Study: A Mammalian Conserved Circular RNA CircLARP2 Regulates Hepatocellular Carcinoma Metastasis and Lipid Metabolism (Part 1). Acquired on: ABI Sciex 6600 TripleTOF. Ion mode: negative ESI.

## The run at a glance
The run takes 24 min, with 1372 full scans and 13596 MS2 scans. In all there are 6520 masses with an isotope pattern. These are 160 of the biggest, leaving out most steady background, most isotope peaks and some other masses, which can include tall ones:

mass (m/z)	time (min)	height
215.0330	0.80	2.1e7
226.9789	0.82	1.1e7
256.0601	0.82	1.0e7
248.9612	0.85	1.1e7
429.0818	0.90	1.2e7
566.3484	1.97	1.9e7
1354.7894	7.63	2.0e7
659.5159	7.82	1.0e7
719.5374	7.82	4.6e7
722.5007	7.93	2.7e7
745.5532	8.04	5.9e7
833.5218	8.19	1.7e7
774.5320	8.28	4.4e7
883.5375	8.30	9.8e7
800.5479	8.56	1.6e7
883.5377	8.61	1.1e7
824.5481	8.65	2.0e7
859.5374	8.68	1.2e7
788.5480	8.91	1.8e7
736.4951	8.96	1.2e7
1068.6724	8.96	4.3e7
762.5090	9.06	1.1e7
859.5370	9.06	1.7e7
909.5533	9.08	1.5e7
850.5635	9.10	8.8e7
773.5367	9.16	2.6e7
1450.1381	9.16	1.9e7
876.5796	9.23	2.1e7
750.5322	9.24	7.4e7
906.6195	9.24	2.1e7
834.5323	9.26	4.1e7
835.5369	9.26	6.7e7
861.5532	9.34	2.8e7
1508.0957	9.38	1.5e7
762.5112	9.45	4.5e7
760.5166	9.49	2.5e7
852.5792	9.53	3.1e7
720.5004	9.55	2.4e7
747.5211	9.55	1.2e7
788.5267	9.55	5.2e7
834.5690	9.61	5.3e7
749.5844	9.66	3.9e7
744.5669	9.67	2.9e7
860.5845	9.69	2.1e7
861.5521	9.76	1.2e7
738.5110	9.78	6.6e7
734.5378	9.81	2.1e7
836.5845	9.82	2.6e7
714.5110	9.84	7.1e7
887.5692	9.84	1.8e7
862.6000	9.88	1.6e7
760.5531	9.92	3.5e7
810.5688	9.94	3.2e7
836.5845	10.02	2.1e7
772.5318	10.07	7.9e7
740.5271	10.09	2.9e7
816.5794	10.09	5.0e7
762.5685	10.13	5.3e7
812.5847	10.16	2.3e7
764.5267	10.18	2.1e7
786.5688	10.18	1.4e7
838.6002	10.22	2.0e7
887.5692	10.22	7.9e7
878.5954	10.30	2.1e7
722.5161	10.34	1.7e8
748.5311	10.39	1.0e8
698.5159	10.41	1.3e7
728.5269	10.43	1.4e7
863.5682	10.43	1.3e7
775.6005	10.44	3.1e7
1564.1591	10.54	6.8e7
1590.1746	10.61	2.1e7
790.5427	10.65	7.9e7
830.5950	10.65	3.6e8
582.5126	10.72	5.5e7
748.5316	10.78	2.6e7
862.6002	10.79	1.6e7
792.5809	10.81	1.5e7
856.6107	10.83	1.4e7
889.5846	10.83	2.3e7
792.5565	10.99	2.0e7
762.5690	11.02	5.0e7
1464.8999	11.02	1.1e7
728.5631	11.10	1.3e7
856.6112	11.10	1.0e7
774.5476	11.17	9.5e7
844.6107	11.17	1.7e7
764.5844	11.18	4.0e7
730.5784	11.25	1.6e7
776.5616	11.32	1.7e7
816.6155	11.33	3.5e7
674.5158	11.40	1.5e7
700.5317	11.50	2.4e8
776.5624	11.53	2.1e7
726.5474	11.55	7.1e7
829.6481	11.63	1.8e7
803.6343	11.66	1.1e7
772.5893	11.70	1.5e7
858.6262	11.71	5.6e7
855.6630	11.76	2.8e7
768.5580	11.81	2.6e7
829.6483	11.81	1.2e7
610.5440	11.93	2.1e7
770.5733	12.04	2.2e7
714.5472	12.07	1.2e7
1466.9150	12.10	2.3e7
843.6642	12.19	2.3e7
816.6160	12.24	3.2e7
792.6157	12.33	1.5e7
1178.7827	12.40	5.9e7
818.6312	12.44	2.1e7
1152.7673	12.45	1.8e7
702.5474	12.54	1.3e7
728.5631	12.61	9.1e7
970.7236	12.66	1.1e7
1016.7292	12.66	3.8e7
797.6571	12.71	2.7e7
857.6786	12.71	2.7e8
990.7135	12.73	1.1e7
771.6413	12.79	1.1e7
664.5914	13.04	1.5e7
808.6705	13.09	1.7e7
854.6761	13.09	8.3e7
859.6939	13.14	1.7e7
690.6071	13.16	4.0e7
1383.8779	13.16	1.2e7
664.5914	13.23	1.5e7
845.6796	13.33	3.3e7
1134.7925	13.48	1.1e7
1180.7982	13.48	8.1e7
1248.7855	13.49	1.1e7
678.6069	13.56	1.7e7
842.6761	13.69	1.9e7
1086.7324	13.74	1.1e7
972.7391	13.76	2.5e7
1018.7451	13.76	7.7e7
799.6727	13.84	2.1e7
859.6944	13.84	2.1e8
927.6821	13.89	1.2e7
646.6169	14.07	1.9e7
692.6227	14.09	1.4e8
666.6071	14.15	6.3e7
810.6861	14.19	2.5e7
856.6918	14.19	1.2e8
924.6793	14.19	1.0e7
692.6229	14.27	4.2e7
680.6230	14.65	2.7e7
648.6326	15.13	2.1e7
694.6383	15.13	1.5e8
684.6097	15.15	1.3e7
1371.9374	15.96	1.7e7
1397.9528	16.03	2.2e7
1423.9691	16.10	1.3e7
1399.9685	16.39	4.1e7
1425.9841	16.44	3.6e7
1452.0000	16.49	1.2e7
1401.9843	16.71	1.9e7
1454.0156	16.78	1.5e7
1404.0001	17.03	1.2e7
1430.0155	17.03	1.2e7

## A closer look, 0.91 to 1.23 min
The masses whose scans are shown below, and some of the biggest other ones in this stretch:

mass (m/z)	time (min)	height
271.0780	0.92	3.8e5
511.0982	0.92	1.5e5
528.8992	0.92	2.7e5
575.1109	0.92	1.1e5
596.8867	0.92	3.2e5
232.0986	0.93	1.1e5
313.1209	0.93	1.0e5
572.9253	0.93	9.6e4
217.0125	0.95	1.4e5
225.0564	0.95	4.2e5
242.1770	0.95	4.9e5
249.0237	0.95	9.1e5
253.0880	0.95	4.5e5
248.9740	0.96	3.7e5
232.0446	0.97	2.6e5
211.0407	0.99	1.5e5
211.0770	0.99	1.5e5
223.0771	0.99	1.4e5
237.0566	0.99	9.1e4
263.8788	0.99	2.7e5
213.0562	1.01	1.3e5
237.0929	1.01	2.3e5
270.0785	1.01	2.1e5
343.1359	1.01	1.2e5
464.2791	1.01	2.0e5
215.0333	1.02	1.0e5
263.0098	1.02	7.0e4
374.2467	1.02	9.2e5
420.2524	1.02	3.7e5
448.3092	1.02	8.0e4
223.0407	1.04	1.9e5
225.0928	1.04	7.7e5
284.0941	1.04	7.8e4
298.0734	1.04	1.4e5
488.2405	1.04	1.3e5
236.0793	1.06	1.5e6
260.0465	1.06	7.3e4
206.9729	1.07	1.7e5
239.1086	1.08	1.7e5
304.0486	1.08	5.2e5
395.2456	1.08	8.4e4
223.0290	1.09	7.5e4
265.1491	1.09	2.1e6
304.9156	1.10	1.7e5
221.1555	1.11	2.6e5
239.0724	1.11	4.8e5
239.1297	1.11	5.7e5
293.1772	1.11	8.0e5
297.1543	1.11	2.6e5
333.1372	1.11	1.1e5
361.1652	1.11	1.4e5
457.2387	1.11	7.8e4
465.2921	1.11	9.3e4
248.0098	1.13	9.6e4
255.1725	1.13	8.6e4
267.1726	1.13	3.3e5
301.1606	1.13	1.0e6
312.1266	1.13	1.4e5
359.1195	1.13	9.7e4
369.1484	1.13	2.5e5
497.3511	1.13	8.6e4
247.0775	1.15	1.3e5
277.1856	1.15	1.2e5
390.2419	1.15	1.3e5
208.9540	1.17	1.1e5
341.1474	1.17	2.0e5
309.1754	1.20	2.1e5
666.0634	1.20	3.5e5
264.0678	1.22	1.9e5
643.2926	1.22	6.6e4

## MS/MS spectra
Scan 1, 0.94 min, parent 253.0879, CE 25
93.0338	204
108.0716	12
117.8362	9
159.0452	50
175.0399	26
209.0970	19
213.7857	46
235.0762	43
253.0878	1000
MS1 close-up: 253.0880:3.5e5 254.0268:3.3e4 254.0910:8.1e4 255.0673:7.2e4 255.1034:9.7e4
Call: The ion is C16H13O3-.

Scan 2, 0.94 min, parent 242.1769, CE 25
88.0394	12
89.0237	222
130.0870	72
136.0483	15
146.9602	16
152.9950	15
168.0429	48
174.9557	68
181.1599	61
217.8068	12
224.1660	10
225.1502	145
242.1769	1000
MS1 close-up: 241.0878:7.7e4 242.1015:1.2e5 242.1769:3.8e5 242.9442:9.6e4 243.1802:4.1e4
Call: C13H24NO3-; most likely C13H25NO3 as [M-H]-. No structure assigned.

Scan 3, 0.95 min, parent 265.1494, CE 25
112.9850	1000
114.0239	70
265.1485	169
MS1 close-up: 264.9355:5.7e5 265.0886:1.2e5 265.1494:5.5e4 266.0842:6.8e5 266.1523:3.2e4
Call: Reads as inorganic or metal-containing ion. (p = 0.80) The spectrum may be mixed.

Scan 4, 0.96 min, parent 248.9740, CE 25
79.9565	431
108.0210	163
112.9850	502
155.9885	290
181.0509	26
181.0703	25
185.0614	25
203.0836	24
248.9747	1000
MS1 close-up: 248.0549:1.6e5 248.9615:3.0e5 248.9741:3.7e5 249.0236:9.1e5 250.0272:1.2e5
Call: Reads as inorganic or metal-containing ion. (p = 0.80) The spectrum may be mixed.

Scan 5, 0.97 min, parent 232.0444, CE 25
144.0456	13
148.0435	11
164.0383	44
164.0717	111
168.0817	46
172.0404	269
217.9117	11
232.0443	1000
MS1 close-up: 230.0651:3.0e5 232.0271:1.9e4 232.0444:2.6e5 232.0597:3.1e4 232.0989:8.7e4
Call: Reads as inorganic or metal-containing ion. This scan alone may not settle the call. (p = 0.78)

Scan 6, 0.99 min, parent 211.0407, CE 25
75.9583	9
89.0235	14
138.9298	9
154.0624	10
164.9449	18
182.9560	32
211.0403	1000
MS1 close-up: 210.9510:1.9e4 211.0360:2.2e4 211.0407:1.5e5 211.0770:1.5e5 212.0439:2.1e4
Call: Reads as inorganic or metal-containing ion. (p = 0.80) The spectrum may be mixed.

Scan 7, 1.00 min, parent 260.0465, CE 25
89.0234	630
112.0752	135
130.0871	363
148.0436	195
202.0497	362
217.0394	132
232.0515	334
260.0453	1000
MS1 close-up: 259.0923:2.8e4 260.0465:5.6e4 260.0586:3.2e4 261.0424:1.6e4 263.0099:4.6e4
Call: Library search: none. No formula scored well. Mass differences fit CO to 232.0515, HNCO to 217.0394.

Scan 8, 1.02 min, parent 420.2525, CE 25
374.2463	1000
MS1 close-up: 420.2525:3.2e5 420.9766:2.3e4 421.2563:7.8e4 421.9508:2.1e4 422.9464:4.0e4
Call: Tentative composition C22H34N3O5-. This scan alone may not settle the call. (p = 0.82).
Peak formulas, by exact mass:
  374.2463 C21H32N3O3- (CH2O2 lost)

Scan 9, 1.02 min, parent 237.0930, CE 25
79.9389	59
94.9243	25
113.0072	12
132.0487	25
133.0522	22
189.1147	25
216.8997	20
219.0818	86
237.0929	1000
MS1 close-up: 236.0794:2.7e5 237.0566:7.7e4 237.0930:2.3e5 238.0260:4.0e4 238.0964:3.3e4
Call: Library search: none. No formula scored well. Mass differences fit H2O to 219.0818.

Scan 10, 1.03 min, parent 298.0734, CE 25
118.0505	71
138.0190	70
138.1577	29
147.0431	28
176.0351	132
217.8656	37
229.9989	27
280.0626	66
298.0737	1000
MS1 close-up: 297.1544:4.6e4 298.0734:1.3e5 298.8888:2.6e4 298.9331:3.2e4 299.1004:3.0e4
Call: Tentative composition C16H12NO5-.

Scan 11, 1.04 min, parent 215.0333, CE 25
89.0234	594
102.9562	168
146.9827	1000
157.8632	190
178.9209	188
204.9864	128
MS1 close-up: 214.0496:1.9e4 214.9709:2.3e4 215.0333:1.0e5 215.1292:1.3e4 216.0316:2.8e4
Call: Reads as inorganic or metal-containing ion. (p = 0.80)

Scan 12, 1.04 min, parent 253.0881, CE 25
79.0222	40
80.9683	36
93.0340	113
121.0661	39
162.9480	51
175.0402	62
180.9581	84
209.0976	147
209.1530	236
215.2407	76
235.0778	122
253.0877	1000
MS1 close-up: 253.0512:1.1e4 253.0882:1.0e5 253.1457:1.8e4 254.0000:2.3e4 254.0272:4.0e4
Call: Tentative composition C16H13O3-.

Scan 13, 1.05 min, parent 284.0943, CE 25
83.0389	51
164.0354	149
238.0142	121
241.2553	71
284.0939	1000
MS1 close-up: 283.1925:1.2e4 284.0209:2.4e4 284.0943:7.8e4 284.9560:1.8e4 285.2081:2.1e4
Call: Tentative composition C16H14NO4-.

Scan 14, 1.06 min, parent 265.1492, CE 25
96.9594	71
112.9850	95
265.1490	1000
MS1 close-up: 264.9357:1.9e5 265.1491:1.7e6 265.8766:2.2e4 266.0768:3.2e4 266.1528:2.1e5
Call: The ion is C12H25O4S-.

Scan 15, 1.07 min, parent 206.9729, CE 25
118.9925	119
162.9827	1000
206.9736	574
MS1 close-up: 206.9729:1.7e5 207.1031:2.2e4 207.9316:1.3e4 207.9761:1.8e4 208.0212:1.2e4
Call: Tentative composition C4F5O4-. (p = 0.50).
Candidates for C4HF5O4 [M-H]-, with the chance of each:
  2,2,3,3-tetrafluoro-4-fluorooxy-4-oxobutanoic acid, O=C(O)C(F)(F)C(F)(F)C(=O)OF: 6%
  O=C(O)OC(=O)C(F)(F)C(F)(F)F (in silico): 5%
  something else: 89%
Peak formulas, by exact mass:
  206.9736 C4F5O4- (precursor)
  162.9827 C3F5O2- (CO2 lost)
  118.9925 C2F5- (C2O4 lost)

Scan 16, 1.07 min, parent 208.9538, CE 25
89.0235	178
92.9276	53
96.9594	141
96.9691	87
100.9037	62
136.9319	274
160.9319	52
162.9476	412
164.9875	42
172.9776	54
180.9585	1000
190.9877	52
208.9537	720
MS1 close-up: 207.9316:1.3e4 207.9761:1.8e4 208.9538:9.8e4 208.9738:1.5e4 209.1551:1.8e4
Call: Reads as inorganic or metal-containing ion. (p = 0.80)

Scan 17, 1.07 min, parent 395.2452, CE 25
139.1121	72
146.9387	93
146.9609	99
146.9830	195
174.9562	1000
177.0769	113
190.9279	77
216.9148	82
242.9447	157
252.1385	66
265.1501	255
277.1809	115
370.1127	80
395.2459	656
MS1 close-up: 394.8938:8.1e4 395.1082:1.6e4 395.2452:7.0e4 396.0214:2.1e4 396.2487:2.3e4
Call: Tentative composition C22H35O6-. Much of the strong signal is not assigned to this ion. The spectrum may be mixed.

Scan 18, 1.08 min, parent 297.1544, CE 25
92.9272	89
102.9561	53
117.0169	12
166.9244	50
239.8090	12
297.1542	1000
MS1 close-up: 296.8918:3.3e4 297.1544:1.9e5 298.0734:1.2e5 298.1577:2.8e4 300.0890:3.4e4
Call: Reads as inorganic or metal-containing ion. This scan alone may not settle the call. (p = 0.78)

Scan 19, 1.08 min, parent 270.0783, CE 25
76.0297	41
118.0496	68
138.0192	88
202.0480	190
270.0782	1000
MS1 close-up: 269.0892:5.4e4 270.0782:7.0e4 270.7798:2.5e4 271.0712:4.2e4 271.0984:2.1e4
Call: Tentative composition C15H12NO4-. This scan alone may not settle the call.

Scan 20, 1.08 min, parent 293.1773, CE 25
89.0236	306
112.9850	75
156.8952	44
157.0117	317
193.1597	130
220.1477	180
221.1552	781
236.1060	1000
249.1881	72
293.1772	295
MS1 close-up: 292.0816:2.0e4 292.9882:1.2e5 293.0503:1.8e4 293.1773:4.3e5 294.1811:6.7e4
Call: C17H25O4-; most likely C17H26O4 as [M-H]-. No structure assigned. (p = 0.97).
Peak formulas, by exact mass:
  293.1772 C17H25O4- (precursor)
  236.1060 C13H16O4-•
  221.1552 C14H21O2- (C3H4O2 lost)
  220.1477 C14H20O2-•
  193.1597 C13H21O-

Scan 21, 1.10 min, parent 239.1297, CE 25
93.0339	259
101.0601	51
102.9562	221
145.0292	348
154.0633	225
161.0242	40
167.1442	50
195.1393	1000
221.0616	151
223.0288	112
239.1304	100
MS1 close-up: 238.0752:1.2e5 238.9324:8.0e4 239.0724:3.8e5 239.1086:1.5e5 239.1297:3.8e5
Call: C13H19O4-; most likely C13H20O4 as [M-H]-. No structure assigned. The call may need more than this one scan. (p = 0.70) The spectrum may be mixed.
Peak formulas, by exact mass:
  239.1304 C13H19O4- (precursor)
  195.1393 C12H19O2- (CO2 lost)
  167.1442 C11H19O- (C2O3 lost)
  154.0633 C8H10O3-•

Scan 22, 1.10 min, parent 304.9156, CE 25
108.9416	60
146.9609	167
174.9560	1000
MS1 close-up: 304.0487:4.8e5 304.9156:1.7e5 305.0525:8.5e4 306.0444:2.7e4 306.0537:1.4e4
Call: Reads as inorganic or metal-containing ion. (p = 0.80)

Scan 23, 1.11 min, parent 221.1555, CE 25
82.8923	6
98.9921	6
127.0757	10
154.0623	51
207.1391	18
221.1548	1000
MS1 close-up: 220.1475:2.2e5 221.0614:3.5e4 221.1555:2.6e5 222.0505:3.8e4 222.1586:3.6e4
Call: Tentative composition C14H21O2-.

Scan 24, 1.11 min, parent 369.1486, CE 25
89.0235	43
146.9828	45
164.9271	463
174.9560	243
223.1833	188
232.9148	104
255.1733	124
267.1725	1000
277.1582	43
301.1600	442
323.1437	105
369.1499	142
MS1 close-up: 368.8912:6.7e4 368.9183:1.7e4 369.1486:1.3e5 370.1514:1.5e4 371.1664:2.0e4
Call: Tentative composition C15H26N2NaO5S-. This ion alone may not settle the call. (p = 0.79).
Peak formulas, by exact mass:
  369.1499 C15H26N2NaO5S- (precursor)
  301.1600 C14H25N2O3S- (CHNaO2 lost)
  267.1725 C14H23N2O3-

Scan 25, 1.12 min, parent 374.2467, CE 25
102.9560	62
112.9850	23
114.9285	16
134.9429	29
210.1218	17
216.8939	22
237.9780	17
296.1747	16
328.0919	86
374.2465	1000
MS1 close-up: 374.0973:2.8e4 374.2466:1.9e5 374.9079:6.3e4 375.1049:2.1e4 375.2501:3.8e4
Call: Elutes with scan 8, and the two masses fit one molecule, C21H33N3O3, as [M+HCOO]- there and [M-H]- here. That would make the ion C21H32N3O3-.

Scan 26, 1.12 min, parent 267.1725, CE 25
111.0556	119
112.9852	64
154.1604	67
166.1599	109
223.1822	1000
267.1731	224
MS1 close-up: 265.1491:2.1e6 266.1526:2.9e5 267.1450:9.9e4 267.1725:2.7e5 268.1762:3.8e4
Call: Tentative composition C14H23N2O3-. (p = 0.75).
Peak formulas, by exact mass:
  267.1731 C14H23N2O3- (precursor)
  223.1822 C13H23N2O- (CO2 lost)
  166.1599 C11H20N-
  154.1604 C10H20N-

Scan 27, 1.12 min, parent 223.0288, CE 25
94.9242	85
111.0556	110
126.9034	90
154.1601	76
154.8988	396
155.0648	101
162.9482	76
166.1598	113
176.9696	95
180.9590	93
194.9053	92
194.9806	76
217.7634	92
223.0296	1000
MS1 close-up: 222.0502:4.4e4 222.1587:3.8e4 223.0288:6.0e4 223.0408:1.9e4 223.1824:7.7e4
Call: Reads as inorganic or metal-containing ion. (p = 0.65) The spectrum may be mixed.

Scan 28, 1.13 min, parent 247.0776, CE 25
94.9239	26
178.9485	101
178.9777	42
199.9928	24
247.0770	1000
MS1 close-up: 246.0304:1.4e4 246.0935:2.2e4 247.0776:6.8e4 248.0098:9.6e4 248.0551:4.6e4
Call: Tentative composition C17H11O2-.

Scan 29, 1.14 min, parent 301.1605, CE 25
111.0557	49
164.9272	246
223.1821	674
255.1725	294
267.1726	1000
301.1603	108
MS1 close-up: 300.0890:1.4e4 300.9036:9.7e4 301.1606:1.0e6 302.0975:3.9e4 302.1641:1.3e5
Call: The ion is C14H25N2O3S-. (p = 0.97). Class: Carboxylic acids and derivatives.
Peak formulas, by exact mass:
  301.1603 C14H25N2O3S- (precursor)
  267.1726 C14H23N2O3- (H2S lost)
  255.1725 C13H23N2O3- (CH2S lost)
  223.1821 C13H23N2O- (CH2O2S lost)

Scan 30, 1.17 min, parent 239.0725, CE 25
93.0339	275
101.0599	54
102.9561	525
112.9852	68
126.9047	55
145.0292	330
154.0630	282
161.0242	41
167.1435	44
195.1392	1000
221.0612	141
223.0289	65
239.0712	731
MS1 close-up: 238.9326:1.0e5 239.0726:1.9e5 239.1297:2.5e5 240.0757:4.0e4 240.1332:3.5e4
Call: Tentative composition C15H11O3-. Much of the strong signal is not assigned to this ion. The spectrum may be mixed.

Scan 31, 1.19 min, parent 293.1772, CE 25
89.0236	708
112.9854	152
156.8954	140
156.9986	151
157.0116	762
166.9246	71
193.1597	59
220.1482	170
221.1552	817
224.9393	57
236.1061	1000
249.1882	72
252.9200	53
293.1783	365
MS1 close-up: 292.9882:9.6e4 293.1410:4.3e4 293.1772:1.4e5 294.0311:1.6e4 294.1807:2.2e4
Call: C17H25O4-; most likely C17H26O4 as [M-H]-. No structure assigned. (p = 0.96).
Peak formulas, by exact mass:
  293.1783 C17H25O4- (precursor)
  236.1061 C13H16O4-•
  221.1552 C14H21O2- (C3H4O2 lost)
  220.1482 C14H20O2-•
  193.1597 C13H21O-

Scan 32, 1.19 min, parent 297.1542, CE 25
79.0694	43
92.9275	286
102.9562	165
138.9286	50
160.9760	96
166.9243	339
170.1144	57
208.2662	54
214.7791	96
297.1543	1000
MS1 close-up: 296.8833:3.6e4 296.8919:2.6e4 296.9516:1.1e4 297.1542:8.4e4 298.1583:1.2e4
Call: Reads as inorganic or metal-containing ion. (p = 0.80)

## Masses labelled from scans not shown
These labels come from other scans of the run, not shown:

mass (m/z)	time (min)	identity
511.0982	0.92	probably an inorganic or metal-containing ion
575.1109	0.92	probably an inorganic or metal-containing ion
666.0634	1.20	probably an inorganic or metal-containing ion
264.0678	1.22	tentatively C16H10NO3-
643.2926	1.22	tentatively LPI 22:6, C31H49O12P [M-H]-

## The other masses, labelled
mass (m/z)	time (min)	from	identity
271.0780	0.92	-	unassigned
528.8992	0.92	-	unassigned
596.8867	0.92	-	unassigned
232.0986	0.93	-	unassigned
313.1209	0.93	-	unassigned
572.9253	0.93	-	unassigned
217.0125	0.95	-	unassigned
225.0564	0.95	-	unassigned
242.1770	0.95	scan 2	probably C13H25NO3 [M-H]-
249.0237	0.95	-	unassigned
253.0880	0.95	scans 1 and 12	probably C16H13O3-
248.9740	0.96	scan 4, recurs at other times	probably an inorganic or metal-containing ion (perhaps background, or a peak's tail)
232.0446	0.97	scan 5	probably an inorganic or metal-containing ion
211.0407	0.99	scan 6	probably an inorganic or metal-containing ion
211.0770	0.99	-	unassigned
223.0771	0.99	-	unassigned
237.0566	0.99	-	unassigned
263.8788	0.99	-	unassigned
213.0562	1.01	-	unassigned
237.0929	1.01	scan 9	unassigned
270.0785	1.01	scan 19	tentatively C15H12NO4-
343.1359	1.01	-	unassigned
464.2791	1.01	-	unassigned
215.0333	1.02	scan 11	probably an inorganic or metal-containing ion
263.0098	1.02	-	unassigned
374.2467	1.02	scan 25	tentatively C21H32N3O3-, which with 420.2524 and 488.2405 fits [M-H]- of C21H33N3O3
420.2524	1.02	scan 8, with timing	probably [M+HCOO]- of the molecule that gives 374.2467 (tentatively C21H33N3O3)
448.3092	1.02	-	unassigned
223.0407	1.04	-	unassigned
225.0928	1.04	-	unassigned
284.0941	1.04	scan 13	tentatively C16H14NO4-
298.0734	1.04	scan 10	tentatively C16H12NO5-
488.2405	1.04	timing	probably [M+CF3COO]- of the molecule that gives 374.2467 (tentatively C21H33N3O3)
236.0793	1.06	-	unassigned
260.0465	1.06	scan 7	unassigned
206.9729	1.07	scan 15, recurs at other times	tentatively C4F5O4- (perhaps background, or a peak's tail)
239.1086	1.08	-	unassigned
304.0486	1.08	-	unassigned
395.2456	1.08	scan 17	tentatively C22H35O6- (the spectrum may be mixed)
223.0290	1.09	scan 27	probably an inorganic or metal-containing ion
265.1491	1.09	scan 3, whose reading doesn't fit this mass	unassigned
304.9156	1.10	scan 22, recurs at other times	probably an inorganic or metal-containing ion (perhaps background, or a peak's tail)
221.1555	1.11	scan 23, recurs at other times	tentatively C14H21O2- (perhaps background, or a peak's tail)
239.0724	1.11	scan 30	tentatively C15H11O3- (the spectrum may be mixed)
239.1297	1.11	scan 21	probably C13H20O4 [M-H]- (the spectrum may be mixed)
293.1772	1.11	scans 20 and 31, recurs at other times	probably C17H26O4 [M-H]- (perhaps background, or a peak's tail)
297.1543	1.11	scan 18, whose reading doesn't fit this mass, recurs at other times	unassigned (perhaps background, or a peak's tail)
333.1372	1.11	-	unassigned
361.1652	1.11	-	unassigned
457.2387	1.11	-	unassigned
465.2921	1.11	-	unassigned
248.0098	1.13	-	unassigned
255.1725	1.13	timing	probably an in-source fragment of the molecule that gives 301.1606 (C14H25N2O3S-)
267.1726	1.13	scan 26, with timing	C14H23N2O3-, probably an in-source fragment of the molecule that gives 301.1606 (C14H25N2O3S-)
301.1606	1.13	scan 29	C14H25N2O3S-
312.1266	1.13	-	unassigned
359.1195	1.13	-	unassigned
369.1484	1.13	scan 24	tentatively C15H26N2NaO5S-
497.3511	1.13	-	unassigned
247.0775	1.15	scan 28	tentatively C17H11O2-
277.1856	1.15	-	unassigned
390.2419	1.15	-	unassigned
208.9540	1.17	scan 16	probably an inorganic or metal-containing ion
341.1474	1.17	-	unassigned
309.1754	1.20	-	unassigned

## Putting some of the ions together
- At 1.02 min, 3 masses probably come from one molecule, C21H33N3O3: 374.2467 [M-H]-, 420.2524 [M+HCOO]- and 488.2405 [M+CF3COO]-.